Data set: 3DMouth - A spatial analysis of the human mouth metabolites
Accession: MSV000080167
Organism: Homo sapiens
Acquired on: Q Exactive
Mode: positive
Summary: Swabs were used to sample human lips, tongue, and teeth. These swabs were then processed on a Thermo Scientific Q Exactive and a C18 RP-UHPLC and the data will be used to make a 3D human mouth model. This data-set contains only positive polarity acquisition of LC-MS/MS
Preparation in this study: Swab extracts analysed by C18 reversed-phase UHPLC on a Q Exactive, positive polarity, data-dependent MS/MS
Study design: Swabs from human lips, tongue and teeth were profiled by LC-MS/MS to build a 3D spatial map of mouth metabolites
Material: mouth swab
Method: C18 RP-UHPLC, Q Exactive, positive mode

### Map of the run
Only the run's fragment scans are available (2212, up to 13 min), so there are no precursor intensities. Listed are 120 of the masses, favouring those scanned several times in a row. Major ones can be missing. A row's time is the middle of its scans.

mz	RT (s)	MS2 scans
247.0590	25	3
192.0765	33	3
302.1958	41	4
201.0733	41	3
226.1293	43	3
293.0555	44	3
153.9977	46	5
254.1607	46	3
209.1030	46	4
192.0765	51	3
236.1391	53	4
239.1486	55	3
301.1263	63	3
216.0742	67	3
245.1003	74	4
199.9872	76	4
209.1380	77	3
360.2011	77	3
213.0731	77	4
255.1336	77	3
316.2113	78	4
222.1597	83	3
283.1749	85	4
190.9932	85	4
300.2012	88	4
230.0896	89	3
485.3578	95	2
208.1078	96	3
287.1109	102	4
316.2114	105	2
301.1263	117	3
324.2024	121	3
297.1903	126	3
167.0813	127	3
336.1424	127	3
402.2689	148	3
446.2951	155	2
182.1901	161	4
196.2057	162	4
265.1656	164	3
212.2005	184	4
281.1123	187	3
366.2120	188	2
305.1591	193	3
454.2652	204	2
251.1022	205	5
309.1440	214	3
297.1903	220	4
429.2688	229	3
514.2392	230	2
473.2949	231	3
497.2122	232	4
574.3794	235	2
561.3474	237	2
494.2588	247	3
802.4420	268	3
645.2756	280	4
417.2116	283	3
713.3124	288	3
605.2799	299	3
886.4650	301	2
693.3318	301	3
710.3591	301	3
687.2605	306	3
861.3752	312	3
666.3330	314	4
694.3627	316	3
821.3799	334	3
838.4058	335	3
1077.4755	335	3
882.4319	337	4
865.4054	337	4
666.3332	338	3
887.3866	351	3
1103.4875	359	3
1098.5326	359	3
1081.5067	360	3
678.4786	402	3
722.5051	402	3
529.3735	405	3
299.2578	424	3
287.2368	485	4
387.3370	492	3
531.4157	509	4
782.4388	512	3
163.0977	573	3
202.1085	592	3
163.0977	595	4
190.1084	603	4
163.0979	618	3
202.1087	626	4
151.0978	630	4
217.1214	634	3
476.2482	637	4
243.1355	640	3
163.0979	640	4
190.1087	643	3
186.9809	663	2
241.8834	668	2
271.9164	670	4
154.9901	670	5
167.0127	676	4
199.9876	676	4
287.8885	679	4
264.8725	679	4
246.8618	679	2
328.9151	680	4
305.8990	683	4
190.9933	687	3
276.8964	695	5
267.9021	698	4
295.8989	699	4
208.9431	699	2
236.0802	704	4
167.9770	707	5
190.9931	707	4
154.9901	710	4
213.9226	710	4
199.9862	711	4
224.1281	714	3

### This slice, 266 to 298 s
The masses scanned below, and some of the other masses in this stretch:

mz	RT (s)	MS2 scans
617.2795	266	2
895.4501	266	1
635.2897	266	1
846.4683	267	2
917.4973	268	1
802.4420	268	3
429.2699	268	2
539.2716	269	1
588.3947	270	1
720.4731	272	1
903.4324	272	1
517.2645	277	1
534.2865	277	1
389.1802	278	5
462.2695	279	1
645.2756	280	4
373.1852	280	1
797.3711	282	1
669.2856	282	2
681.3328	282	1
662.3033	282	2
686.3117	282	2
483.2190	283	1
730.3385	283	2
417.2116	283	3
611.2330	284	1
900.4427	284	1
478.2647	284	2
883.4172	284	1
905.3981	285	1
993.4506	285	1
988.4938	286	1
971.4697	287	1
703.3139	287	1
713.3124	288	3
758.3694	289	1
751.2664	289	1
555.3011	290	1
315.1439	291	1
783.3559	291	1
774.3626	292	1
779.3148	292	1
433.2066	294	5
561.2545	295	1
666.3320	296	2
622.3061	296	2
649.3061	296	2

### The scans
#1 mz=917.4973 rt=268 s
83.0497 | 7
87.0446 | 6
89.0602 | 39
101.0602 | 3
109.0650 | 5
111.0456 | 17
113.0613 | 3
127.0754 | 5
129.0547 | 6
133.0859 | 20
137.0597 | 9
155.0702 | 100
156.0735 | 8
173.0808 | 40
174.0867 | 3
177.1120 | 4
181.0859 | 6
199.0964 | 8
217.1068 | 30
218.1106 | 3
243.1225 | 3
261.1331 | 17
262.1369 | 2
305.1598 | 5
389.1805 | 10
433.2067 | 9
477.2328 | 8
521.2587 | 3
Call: By mass alone: 111.0456 C6H7O2+, 89.0602 C4H9O2+, 87.0446 C4H7O2+. No confident formula. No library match.

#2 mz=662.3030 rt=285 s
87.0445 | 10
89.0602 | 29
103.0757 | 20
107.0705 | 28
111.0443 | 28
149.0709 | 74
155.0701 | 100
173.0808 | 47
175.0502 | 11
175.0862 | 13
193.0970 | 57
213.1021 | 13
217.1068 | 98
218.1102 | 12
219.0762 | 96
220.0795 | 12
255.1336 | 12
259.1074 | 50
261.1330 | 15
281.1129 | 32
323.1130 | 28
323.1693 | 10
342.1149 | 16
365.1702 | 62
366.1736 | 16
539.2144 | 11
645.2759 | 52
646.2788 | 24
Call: Ion formula probably C31H44N5O11+. (p = 0.63).
Peak formulas, by exact mass: m/z 645.2759 C31H41N4O11+ | m/z 281.1129 C13H17N2O5+ | m/z 259.1074 C14H15N2O3+ | m/z 255.1336 C12H19N2O4+ | m/z 219.0762 C11H11N2O3+ | m/z 213.1021 C13H13N2O+ | m/z 193.0970 C10H13N2O2+ | m/z 175.0502 C9H7N2O2+ | m/z 149.0709 C8H9N2O+ | m/z 111.0443 C6H7O2+ | m/z 107.0705 C4H11O3+ | m/z 103.0757 C5H11O2+ | m/z 89.0602 C4H9O2+ | m/z 87.0445 C4H7O2+

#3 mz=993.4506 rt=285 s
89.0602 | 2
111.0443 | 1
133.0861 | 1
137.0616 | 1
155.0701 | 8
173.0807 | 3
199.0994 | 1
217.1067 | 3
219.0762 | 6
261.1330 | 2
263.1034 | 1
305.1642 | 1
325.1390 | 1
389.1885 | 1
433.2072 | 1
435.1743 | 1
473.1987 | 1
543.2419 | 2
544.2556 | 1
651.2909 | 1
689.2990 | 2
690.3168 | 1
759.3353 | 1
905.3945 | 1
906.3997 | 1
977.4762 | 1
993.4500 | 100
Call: Ion C44H74NaO23+, likely [M+Na]+ of C44H74O23; structure open. This ion alone may not settle the call. (p = 0.73).
Peak formulas, by exact mass: m/z 993.4500 precursor | m/z 325.1390 C18H22NaO4+ | m/z 263.1034 C16H16NaO2+ | m/z 173.0807 C8H13O4+ | m/z 137.0616 C8H9O2+ | m/z 111.0443 C6H7O2+ | m/z 89.0602 C4H9O2+

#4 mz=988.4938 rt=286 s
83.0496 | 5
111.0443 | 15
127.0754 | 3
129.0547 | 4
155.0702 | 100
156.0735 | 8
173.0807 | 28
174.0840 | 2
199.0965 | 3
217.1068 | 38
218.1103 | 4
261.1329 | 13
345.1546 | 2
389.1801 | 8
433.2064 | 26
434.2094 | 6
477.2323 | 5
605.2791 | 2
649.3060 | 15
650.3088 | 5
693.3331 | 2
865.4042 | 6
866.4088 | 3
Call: Appears at about the same time as scan 3, and the two masses fit one molecule, C44H74O23, as [M+Na]+ there and [M+NH4]+ here. That would make the ion C44H78NO23+.
Peak formulas, by exact mass: m/z 649.3060 C30H49O15+ | m/z 433.2064 C20H33O10+ | m/z 389.1801 C18H29O9+ | m/z 261.1329 C12H21O6+ | m/z 217.1068 C10H17O5+ | m/z 173.0807 C8H13O4+ | m/z 129.0547 C6H9O3+ | m/z 111.0443 C6H7O2+ | m/z 83.0496 C5H7O+

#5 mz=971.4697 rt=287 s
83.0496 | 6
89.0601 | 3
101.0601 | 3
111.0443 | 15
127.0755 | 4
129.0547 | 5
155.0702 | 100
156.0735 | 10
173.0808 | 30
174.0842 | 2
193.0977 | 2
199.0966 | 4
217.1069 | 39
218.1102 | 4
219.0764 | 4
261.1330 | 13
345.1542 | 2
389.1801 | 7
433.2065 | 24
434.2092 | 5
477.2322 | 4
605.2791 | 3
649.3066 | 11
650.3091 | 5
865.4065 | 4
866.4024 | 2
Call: Appears at about the same time as scan 3, and together they fit one molecule, C44H74O23, as [M+Na]+ there and [M+H]+ here. So this ion is probably C44H75O23+.
Peak formulas, by exact mass: m/z 865.4065 C40H65O20+ | m/z 649.3066 C30H49O15+ | m/z 433.2065 C20H33O10+ | m/z 389.1801 C18H29O9+ | m/z 261.1330 C12H21O6+ | m/z 217.1069 C10H17O5+ | m/z 173.0808 C8H13O4+ | m/z 129.0547 C6H9O3+ | m/z 127.0755 C7H11O2+ | m/z 111.0443 C6H7O2+ | m/z 83.0496 C5H7O+

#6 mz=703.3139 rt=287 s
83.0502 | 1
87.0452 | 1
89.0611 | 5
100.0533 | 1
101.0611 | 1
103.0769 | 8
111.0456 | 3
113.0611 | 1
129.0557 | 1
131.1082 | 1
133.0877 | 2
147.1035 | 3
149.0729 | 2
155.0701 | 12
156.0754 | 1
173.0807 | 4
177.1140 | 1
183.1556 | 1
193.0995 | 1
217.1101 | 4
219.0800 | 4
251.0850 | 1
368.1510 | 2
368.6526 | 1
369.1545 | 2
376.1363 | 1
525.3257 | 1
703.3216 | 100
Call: Ion C31H52NaO16+, likely [M+Na]+ of C31H52O16; structure open. (p = 0.85). Class: Carboxylic acids and derivatives. This ion alone may not settle the call.
Peak formulas, by exact mass: m/z 703.3216 precursor | m/z 525.3257 C25H49O11+ | m/z 177.1140 C8H17O4+ | m/z 173.0807 C8H13O4+ | m/z 147.1035 C7H15O3+ | m/z 131.1082 C7H15O2+ | m/z 129.0557 C6H9O3+ | m/z 113.0611 C6H9O2+ | m/z 111.0456 C6H7O2+ | m/z 103.0769 C5H11O2+ | m/z 101.0611 C5H9O2+ | m/z 89.0611 C4H9O2+ | m/z 87.0452 C4H7O2+ | m/z 83.0502 C5H7O+

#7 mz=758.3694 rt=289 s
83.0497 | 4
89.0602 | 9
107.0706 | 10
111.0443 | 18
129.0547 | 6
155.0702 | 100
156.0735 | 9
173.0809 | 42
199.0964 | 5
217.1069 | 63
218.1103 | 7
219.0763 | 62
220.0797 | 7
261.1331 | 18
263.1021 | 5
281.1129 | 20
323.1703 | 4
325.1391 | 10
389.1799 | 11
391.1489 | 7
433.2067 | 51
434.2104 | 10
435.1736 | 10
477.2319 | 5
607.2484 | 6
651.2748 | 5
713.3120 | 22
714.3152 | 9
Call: Neutral losses: C2H7N to 713.3120. By mass alone: 107.0706 C4H11O3+, 89.0602 C4H9O2+. No confident formula. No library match.

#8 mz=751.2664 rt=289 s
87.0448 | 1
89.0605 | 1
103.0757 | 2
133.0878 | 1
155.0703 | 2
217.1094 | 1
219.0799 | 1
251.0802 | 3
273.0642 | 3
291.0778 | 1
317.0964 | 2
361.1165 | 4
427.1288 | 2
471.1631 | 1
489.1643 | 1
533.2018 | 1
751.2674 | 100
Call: By mass alone: 89.0605 C4H9O2+, 87.0448 C4H7O2+. No confident formula. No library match.

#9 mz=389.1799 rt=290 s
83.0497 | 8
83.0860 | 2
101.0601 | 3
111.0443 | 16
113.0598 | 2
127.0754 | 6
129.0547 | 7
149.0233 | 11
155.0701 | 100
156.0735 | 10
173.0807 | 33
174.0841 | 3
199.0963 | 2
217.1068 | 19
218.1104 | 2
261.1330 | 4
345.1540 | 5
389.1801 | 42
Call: [M+H]+ of C18H28O9; best candidate, uncertain: 1,4,7,14,17-pentaoxacyclotricosane-8,13,18,23-tetrone, O=C1CCCCC(=O)OCCOC(=O)CCCCC(=O)OCCOCCO1. (p = 0.65).
Possible structures for C18H28O9 [M+H]+ (probability): 1,4,7,14,17-pentaoxacyclotricosane-8,13,18,23-tetrone, O=C1CCCCC(=O)OCCOC(=O)CCCCC(=O)OCCOCCO1 (0.65) | none of these (0.35)
Peak formulas, by exact mass: m/z 389.1801 precursor | m/z 345.1540 C16H25O8+ | m/z 261.1330 C12H21O6+ | m/z 217.1068 C10H17O5+ | m/z 173.0807 C8H13O4+ | m/z 149.0233 C8H5O3+ | m/z 129.0547 C6H9O3+ | m/z 127.0754 C7H11O2+ | m/z 111.0443 C6H7O2+ | m/z 83.0497 C5H7O+

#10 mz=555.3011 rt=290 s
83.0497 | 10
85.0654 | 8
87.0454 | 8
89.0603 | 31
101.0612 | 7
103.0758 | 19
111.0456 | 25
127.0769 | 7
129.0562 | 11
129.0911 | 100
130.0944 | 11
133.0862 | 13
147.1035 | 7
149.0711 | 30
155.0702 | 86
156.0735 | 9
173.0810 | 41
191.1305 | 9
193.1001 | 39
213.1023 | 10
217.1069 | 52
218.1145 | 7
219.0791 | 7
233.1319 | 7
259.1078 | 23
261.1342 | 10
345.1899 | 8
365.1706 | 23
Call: By mass alone: 127.0769 C7H11O2+, 111.0456 C6H7O2+, 101.0612 C5H9O2+, 89.0603 C4H9O2+, 87.0454 C4H7O2+. No confident formula. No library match.

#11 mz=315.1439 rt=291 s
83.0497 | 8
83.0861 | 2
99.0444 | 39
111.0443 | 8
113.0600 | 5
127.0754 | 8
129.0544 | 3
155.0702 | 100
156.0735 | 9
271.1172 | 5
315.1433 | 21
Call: Ion formula probably C15H23O7+. This ion alone may not settle the call. (p = 0.61).
Peak formulas, by exact mass: m/z 315.1433 precursor | m/z 271.1172 C13H19O6+ | m/z 127.0754 C7H11O2+ | m/z 113.0600 C6H9O2+ | m/z 111.0443 C6H7O2+ | m/z 99.0444 C5H7O2+ | m/z 83.0497 C5H7O+

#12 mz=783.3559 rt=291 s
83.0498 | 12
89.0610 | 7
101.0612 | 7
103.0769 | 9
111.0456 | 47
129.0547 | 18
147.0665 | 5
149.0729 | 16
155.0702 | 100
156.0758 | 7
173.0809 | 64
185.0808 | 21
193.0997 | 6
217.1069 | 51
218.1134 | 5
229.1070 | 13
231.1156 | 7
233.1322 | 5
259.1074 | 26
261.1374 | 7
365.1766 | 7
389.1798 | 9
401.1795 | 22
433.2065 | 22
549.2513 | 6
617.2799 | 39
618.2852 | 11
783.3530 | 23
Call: By mass alone: 111.0456 C6H7O2+, 103.0769 C5H11O2+, 101.0612 C5H9O2+, 89.0610 C4H9O2+. No confident formula. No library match.

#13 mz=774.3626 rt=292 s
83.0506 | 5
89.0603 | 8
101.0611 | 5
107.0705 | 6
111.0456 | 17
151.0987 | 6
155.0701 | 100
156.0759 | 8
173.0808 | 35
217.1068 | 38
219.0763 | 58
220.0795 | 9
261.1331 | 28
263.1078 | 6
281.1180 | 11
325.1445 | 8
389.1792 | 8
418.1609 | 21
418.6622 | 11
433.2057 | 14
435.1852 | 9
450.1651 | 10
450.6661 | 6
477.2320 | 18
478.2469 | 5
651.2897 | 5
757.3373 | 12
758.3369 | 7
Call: Neutral losses: NH3 to 757.3373. By mass alone: 111.0456 C6H7O2+, 107.0705 C4H11O3+, 89.0603 C4H9O2+, 83.0506 C5H7O+. No confident formula. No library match.

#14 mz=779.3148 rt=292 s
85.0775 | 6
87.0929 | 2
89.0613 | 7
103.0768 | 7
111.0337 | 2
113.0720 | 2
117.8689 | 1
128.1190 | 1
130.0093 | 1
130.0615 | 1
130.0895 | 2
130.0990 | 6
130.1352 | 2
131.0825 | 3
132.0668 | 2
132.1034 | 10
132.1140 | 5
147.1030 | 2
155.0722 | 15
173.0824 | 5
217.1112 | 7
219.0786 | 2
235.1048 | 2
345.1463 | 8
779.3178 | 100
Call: By mass alone: 132.1140 C5H14N3O+, 132.1034 C6H14NO2+, 130.1352 C6H16N3+, 113.0720 C5H9N2O+, 103.0768 C5H11O2+, 89.0613 C4H9O2+, 87.0929 C4H11N2+, 85.0775 C4H9N2+. No confident formula. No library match.

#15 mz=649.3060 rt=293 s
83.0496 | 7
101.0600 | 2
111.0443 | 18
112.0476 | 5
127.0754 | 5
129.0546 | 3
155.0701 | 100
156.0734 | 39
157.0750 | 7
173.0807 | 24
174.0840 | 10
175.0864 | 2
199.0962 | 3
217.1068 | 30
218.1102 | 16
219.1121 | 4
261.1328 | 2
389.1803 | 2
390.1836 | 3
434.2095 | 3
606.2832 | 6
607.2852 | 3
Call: Ion formula probably C30H49O15+. (p = 0.66).
Possible structures for C30H48O15 [M+H]+ (probability): O=C1CCCCC(=O)OCCOCCOC(=O)CCCCC(=O)OCCOCCOC(=O)CCCCC(=O)OCCOCCO1 (in silico) (0.22) | none of these (0.78)
Peak formulas, by exact mass: m/z 217.1068 C10H17O5+ | m/z 173.0807 C8H13O4+ | m/z 127.0754 C7H11O2+ | m/z 111.0443 C6H7O2+ | m/z 83.0496 C5H7O+

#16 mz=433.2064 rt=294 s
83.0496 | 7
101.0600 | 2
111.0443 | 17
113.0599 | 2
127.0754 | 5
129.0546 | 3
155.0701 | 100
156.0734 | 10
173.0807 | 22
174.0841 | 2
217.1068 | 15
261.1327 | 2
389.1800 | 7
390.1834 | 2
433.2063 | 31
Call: [M+H]+ of C20H32O10; best candidate, uncertain: 1,4,7,14,17,20-hexaoxacyclohexacosane-8,13,21,26-tetrone, O=C1CCCCC(=O)OCCOCCOC(=O)CCCCC(=O)OCCOCCO1. (p = 0.67). Class: Carboxylic acids and derivatives.
Possible structures for C20H32O10 [M+H]+ (probability): 1,4,7,14,17,20-hexaoxacyclohexacosane-8,13,21,26-tetrone, O=C1CCCCC(=O)OCCOCCOC(=O)CCCCC(=O)OCCOCCO1 (0.67) | none of these (0.33)
Peak formulas, by exact mass: m/z 433.2063 precursor | m/z 389.1800 C18H29O9+ | m/z 217.1068 C10H17O5+ | m/z 173.0807 C8H13O4+ | m/z 127.0754 C7H11O2+ | m/z 111.0443 C6H7O2+ | m/z 83.0496 C5H7O+

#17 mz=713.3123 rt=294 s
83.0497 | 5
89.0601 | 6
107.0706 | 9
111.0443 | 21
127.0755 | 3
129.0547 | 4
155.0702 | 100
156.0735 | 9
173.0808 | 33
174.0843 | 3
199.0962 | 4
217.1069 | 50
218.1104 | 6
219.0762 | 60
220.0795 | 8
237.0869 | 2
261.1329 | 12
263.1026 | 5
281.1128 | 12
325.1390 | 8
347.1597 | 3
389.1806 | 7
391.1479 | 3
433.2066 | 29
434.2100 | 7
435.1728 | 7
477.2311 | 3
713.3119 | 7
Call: By mass alone: 107.0706 C4H11O3+, 89.0601 C4H9O2+. No confident formula. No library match.

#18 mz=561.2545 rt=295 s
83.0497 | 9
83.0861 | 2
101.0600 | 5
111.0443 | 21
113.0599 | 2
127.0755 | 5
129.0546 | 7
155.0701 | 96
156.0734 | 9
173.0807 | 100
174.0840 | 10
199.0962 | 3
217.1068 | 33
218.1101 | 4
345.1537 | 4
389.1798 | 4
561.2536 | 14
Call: Ion formula probably C26H41O13+. This ion alone may not settle the call. (p = 0.76).
Peak formulas, by exact mass: m/z 561.2536 precursor | m/z 389.1798 C18H29O9+ | m/z 217.1068 C10H17O5+ | m/z 173.0807 C8H13O4+ | m/z 129.0546 C6H9O3+ | m/z 127.0755 C7H11O2+ | m/z 111.0443 C6H7O2+ | m/z 101.0600 C5H9O2+ | m/z 83.0497 C5H7O+

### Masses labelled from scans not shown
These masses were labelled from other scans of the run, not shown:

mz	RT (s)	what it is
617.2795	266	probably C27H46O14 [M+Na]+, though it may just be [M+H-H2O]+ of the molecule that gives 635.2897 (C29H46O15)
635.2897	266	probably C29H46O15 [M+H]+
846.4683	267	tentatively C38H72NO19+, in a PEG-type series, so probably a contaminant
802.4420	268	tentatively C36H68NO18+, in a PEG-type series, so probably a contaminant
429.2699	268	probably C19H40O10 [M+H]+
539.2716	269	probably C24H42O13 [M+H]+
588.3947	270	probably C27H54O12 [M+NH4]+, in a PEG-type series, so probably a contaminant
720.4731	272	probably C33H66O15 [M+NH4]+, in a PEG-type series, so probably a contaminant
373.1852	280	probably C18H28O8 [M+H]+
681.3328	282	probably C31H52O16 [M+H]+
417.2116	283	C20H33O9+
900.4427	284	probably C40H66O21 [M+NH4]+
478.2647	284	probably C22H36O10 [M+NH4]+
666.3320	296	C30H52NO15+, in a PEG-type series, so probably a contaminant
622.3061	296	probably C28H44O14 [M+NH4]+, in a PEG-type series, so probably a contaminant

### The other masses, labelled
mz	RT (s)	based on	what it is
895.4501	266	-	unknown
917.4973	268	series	probably a PEG-type polymer or detergent, one of a series 44.026 Da apart in neutral mass
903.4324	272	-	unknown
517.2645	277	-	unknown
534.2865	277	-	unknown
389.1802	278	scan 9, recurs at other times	tentatively 1,4,7,14,17-pentaoxacyclotricosane-8,13,18,23-tetrone, C18H28O9 [M+H]+, usually a lab contaminant (perhaps background, or a peak's tail)
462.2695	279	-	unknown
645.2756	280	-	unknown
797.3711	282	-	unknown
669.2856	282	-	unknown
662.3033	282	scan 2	tentatively C31H44N5O11+
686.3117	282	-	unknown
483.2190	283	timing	probably [M+Na]+ of the molecule that gives 478.2647 (C22H36O10)
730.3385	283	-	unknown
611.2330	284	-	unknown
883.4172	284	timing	probably [M+H]+ of the molecule that gives 900.4427 (C40H66O21)
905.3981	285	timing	probably [M+Na]+ of the molecule that gives 900.4427 (C40H66O21)
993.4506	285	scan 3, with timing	probably [M+Na]+ of the molecule that gives 988.4938 (C44H74O23)
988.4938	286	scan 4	probably C44H74O23 [M+NH4]+
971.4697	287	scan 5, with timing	probably [M+H]+ of the molecule that gives 988.4938 (C44H74O23)
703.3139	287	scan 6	probably C31H52O16 [M+Na]+
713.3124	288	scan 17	unknown
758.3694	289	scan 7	unknown
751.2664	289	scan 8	unknown
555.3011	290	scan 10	unknown
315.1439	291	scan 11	tentatively C15H23O7+
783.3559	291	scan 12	unknown
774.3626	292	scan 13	unknown
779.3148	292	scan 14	unknown
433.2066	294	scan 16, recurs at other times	tentatively 1,4,7,14,17,20-hexaoxacyclohexacosane-8,13,21,26-tetrone, C20H32O10 [M+H]+, usually a lab contaminant (perhaps background, or a peak's tail)
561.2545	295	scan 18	tentatively C26H41O13+
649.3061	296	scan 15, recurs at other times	tentatively C30H49O15+ (perhaps background, or a peak's tail)

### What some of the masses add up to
- At 284 s, 3 masses probably come from one molecule, C40H66O21: 900.4427 [M+NH4]+, 883.4172 [M+H]+ and 905.3981 [M+Na]+.
- At 284 s, 2 masses probably come from one molecule, C22H36O10: 478.2647 [M+NH4]+ and 483.2190 [M+Na]+.
- At 286 s, 3 masses probably come from one molecule, C44H74O23: 988.4938 [M+NH4]+, 971.4697 [M+H]+ and 993.4506 [M+Na]+.